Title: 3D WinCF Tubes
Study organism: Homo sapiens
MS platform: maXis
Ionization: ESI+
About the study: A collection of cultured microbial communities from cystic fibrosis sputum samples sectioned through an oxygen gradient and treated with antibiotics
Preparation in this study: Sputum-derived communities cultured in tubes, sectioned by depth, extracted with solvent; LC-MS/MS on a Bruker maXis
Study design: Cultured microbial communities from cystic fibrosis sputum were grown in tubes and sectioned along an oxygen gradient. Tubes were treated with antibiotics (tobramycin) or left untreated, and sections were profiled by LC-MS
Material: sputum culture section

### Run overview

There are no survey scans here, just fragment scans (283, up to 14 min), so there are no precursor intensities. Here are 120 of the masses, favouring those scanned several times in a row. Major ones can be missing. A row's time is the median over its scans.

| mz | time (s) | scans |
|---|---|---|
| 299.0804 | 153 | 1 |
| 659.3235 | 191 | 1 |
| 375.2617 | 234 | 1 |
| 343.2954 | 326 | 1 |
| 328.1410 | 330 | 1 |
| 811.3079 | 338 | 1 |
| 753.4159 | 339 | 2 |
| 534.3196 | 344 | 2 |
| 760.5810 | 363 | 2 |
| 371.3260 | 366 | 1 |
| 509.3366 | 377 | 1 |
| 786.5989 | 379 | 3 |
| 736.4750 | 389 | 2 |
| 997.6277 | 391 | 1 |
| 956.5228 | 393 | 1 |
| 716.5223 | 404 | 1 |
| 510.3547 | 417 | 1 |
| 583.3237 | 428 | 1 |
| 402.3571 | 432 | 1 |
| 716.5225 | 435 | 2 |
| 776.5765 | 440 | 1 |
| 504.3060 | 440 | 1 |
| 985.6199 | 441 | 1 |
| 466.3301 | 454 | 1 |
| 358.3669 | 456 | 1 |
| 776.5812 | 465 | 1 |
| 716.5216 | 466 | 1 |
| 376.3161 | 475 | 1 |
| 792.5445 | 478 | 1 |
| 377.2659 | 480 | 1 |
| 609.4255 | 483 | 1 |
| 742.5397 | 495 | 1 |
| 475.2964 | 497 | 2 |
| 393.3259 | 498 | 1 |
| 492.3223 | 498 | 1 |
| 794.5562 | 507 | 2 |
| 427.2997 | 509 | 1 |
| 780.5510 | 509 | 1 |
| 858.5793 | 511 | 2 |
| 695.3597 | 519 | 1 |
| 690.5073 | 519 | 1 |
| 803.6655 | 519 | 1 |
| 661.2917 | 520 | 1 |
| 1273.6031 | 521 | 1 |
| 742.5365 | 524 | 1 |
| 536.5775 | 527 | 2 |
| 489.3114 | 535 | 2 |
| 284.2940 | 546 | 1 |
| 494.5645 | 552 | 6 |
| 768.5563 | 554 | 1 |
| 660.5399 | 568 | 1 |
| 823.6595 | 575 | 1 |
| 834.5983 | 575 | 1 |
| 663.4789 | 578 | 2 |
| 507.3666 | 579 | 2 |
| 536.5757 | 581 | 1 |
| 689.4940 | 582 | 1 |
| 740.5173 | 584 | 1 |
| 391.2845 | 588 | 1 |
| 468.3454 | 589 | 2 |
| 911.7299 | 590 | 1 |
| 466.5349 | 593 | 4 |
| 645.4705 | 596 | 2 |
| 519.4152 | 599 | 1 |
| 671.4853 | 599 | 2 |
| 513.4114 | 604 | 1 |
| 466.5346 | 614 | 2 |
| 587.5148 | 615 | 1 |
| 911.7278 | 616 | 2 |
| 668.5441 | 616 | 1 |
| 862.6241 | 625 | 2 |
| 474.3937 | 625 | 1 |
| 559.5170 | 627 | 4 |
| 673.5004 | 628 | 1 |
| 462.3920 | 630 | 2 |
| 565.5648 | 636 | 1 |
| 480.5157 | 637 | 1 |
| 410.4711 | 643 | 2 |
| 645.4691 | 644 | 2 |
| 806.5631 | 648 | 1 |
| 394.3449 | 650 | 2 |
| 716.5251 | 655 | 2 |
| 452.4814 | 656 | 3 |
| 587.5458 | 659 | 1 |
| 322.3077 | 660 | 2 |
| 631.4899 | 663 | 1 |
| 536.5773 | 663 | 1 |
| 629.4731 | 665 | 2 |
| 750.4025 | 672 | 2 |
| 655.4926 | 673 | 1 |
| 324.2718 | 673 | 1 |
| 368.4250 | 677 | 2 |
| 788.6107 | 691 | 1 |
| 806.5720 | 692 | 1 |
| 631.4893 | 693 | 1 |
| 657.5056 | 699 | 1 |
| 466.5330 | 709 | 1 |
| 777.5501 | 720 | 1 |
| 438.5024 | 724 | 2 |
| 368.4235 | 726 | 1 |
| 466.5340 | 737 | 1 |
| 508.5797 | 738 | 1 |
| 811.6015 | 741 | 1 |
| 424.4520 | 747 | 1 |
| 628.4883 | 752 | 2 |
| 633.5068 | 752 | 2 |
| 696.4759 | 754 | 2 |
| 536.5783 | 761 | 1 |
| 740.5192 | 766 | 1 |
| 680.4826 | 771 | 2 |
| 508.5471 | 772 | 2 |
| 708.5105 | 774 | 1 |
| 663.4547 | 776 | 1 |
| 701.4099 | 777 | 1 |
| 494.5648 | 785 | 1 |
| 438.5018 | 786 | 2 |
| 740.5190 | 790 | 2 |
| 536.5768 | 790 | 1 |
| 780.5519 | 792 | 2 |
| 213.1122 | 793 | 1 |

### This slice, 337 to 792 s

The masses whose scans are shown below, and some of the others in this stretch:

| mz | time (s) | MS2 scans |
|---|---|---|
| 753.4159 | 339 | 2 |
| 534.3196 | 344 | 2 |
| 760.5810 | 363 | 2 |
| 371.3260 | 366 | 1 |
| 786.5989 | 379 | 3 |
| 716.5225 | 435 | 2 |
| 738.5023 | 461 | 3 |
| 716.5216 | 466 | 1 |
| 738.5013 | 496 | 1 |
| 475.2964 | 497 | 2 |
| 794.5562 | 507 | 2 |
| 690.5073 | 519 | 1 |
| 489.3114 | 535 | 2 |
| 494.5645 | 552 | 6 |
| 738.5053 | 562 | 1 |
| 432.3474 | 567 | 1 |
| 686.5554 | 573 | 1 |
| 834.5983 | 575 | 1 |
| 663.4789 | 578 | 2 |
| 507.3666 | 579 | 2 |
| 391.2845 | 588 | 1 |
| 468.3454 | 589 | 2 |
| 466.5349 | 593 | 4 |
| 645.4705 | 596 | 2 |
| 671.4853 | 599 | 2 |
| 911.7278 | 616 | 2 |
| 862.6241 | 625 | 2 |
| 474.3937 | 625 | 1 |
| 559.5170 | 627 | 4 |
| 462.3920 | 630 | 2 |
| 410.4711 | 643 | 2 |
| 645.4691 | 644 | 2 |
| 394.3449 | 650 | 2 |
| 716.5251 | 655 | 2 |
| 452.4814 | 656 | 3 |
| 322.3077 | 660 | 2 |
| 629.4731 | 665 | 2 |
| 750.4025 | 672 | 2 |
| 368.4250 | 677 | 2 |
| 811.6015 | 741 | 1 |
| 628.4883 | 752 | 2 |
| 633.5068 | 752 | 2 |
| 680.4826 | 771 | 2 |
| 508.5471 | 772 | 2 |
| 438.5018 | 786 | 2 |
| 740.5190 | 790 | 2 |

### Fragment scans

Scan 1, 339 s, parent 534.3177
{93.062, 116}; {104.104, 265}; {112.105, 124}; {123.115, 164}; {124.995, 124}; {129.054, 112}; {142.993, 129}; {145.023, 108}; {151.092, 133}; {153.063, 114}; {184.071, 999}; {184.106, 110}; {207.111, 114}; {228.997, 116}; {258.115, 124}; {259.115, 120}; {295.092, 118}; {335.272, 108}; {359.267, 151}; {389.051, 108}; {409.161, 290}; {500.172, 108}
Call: Peaks explained: 359.267 C20H40O3P+, 295.092 C11H20O7P+. Ion formula probably C26H49NO8P+.

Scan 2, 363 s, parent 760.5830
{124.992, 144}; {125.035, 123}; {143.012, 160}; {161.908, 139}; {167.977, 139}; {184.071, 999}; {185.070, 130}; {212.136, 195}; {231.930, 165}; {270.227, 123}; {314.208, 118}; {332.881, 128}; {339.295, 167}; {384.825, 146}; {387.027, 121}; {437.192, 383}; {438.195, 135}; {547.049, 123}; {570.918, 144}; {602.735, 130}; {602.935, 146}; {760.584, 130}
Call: [M+H]+ of PC 34:1, C42H82NO8P (rule-based lipid annotation). Only the total of carbons and double bonds is known.

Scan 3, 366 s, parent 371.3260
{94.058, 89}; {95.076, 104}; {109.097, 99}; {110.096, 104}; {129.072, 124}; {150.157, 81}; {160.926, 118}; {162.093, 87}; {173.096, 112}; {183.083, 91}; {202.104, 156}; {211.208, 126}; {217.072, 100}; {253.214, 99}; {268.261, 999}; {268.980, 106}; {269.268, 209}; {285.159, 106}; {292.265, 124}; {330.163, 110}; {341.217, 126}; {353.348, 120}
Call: Fragments: 292.265 C19H34NO+, 268.261 C17H34NO+, 173.096 C12H13O+. Composition C21H43N2O3+; not identified further. Estimated probability 0.92.

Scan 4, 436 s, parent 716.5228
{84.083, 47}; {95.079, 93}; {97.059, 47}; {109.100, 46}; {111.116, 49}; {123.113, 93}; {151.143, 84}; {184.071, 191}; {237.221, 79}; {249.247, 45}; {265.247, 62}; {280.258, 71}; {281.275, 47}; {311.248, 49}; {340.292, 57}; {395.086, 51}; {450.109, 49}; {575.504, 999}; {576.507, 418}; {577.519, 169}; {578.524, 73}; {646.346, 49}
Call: Assigned product ions: 577.519 C37H69O4+, 575.504 C37H67O4+, 237.221 C16H29O+. Composition C39H75NO8P+; not identified further. Estimated probability 1.00. Class: Glycerophospholipids.

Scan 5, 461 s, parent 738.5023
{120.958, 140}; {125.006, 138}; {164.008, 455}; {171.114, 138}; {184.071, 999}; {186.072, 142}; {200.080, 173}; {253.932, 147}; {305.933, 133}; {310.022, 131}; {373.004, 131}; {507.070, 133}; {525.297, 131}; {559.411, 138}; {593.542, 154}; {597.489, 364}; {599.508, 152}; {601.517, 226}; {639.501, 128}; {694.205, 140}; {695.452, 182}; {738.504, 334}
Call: Ion formula probably C39H74NNaO8P+. This ion alone may not settle the call. Estimated probability 0.80.

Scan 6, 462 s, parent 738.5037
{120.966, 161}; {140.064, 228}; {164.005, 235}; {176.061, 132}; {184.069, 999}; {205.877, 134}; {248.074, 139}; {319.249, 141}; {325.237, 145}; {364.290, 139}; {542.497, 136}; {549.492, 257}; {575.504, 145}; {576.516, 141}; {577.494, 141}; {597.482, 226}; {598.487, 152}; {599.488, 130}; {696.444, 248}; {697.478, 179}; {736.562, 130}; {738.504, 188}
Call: Composition C39H74NNaO8P+; not identified further. Estimated probability 0.90. Class: Glycerophospholipids. This ion alone may not settle the call.

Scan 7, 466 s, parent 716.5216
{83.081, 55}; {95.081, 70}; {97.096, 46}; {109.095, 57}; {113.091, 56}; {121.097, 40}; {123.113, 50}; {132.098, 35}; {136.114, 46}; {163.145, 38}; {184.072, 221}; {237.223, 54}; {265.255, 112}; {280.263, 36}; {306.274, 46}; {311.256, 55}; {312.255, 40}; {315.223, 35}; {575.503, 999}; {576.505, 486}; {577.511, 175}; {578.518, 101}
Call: Peaks explained: 575.503 C37H67O4+, 311.256 C19H35O3+. Composition C39H75NO8P+; not identified further. Estimated probability 1.00. Class: Glycerophospholipids.

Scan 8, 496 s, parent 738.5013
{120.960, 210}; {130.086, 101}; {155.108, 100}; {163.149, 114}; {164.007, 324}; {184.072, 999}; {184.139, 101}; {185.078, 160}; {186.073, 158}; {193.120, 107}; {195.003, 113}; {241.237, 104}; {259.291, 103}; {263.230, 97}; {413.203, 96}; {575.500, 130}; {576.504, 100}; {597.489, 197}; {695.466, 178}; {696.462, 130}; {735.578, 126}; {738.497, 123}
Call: Composition C39H74NNaO8P+; not identified further. Estimated probability 0.90. Class: Glycerophospholipids. This ion alone may not settle the call.

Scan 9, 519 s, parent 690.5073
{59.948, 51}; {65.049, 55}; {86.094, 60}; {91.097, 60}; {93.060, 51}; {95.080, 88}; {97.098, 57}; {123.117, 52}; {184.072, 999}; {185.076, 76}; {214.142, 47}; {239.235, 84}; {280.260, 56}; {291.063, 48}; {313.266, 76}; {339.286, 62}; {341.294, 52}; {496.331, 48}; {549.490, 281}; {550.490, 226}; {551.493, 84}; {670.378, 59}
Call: Assigned product ions: 550.490 C31H69NO4P+, 549.490 C35H65O4+. Composition C37H73NO8P+; not identified further. Estimated probability 0.99. Class: Glycerophospholipids.

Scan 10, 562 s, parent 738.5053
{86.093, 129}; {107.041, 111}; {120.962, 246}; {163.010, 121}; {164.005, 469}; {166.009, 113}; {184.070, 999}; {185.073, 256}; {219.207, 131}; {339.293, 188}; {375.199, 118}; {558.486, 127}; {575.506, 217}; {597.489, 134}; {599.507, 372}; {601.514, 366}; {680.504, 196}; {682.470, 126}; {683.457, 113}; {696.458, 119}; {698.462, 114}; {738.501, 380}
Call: Composition C39H74NNaO8P+; not identified further. Estimated probability 0.92. Class: Glycerophospholipids. This ion alone may not settle the call.

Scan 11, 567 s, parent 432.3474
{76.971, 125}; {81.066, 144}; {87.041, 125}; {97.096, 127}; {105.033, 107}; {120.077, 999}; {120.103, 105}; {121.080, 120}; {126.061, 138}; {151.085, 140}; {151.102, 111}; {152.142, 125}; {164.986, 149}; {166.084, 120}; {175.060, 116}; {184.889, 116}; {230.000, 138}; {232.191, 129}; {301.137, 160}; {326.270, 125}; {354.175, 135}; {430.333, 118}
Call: Assigned product ions: 326.270 C19H36NO3+, 232.191 C12H26NO3+, 152.142 C10H18N+, 120.103 C5H14NO2+, 105.033 C7H5O+. Ion formula probably C27H46NO3+. Much of the strong signal is not assigned to this ion.

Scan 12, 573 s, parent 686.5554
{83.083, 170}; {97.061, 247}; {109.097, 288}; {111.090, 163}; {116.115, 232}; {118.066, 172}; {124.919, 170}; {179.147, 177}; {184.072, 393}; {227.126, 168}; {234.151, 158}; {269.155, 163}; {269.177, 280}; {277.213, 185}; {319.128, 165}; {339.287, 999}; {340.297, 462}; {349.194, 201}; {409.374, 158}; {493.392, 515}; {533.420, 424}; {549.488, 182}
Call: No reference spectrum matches. No confident formula. Small ions: 118.066 C8H8N+.

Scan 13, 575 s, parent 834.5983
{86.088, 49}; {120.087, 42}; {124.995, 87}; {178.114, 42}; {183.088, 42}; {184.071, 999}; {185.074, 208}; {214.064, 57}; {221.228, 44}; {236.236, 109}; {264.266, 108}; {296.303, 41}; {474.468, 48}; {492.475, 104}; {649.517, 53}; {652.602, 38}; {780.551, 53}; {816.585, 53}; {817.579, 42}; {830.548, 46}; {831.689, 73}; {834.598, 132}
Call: Assigned ions: 816.585 C48H83NO7P+, 780.551 C44H79NO8P+, 492.475 C32H62NO2+, 474.468 C32H60NO+, 264.266 C18H34N+, 236.236 C16H30N+. phosphatidylcholine; PC 40:6; C48H84NO8P; [M+H]+.

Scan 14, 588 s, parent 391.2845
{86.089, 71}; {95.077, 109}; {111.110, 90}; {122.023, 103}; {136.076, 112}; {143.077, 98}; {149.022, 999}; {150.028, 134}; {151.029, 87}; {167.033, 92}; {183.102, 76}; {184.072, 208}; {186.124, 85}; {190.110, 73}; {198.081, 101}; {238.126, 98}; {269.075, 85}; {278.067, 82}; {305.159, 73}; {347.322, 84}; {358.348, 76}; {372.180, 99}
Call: Assigned ions: 183.102 C10H15O3+, 167.033 C8H7O4+, 149.022 C8H5O3+. Composition C24H39O4+; not identified further. Estimated probability 0.99. Class: Benzene and substituted derivatives.

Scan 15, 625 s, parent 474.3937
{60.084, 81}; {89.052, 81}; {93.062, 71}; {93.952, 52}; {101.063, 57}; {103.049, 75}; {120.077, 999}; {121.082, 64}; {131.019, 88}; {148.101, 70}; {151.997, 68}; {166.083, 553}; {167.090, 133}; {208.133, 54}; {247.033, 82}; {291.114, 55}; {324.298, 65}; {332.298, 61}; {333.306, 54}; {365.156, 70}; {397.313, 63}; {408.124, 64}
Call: Composition C30H52NO3+; not identified further. Estimated probability 1.00. Class: Carboxylic acids and derivatives.

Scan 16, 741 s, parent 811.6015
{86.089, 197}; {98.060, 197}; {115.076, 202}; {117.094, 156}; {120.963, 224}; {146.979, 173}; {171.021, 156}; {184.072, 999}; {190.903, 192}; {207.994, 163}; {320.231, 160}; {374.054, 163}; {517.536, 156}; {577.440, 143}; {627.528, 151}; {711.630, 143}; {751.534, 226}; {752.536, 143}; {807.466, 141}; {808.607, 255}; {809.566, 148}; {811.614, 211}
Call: Ion formula probably C46H85NO8P+. The selected precursor is its M+1 isotope peak.

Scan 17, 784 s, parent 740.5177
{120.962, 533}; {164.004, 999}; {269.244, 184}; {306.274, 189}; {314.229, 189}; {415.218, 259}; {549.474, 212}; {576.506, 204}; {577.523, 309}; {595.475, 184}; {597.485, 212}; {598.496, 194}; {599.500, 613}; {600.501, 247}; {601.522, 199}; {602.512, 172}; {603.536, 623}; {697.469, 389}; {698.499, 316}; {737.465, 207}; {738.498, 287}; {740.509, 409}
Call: Level 3: PE 36:4 | C41H74NO8P | [M+H]+.

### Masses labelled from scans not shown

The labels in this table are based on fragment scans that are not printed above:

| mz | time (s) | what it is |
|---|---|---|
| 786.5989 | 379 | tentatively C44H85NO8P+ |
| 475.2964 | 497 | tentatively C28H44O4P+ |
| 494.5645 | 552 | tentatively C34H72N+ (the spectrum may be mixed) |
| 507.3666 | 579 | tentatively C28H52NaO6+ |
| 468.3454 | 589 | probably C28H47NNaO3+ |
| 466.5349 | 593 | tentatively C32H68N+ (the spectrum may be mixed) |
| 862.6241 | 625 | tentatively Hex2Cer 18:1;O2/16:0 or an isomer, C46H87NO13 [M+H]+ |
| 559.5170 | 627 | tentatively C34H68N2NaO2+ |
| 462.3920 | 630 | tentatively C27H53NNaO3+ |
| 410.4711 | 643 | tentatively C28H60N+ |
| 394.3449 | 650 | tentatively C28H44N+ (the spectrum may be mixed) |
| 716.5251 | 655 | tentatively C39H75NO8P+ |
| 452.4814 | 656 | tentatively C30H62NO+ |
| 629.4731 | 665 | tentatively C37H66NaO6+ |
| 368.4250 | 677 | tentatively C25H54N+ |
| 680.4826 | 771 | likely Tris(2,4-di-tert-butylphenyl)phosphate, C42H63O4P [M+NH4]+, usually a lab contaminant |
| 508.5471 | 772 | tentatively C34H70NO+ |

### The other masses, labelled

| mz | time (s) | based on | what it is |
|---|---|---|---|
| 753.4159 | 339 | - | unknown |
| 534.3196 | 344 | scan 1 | tentatively C26H49NO8P+ |
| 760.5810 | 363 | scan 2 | PC 34:1, C42H82NO8P [M+H]+ |
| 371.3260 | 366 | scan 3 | C21H43N2O3+ |
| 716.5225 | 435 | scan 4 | C39H75NO8P+ |
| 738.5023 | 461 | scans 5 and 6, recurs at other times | tentatively C39H74NNaO8P+ (perhaps background, or a peak's tail) |
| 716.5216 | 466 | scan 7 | C39H75NO8P+ |
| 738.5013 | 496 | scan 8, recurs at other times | probably C39H74NNaO8P+ (perhaps background, or a peak's tail) |
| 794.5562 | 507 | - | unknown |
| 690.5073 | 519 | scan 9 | C37H73NO8P+ |
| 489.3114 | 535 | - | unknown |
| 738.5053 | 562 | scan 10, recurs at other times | probably C39H74NNaO8P+ (perhaps background, or a peak's tail) |
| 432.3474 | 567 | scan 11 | tentatively C27H46NO3+ (the spectrum may be mixed) |
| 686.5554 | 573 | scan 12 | unknown |
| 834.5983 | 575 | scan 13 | PC 40:6, C48H84NO8P [M+H]+ |
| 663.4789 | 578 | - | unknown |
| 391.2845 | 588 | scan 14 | C24H39O4+ |
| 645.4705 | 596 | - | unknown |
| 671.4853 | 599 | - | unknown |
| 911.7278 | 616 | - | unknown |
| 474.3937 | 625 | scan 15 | C30H52NO3+ |
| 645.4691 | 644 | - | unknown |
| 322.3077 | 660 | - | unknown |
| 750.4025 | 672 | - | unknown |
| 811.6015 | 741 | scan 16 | perhaps an isotope peak of C46H85NO8P+ |
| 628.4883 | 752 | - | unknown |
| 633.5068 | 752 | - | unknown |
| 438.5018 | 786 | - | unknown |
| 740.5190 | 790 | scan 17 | PE 36:4, C41H74NO8P [M+H]+ |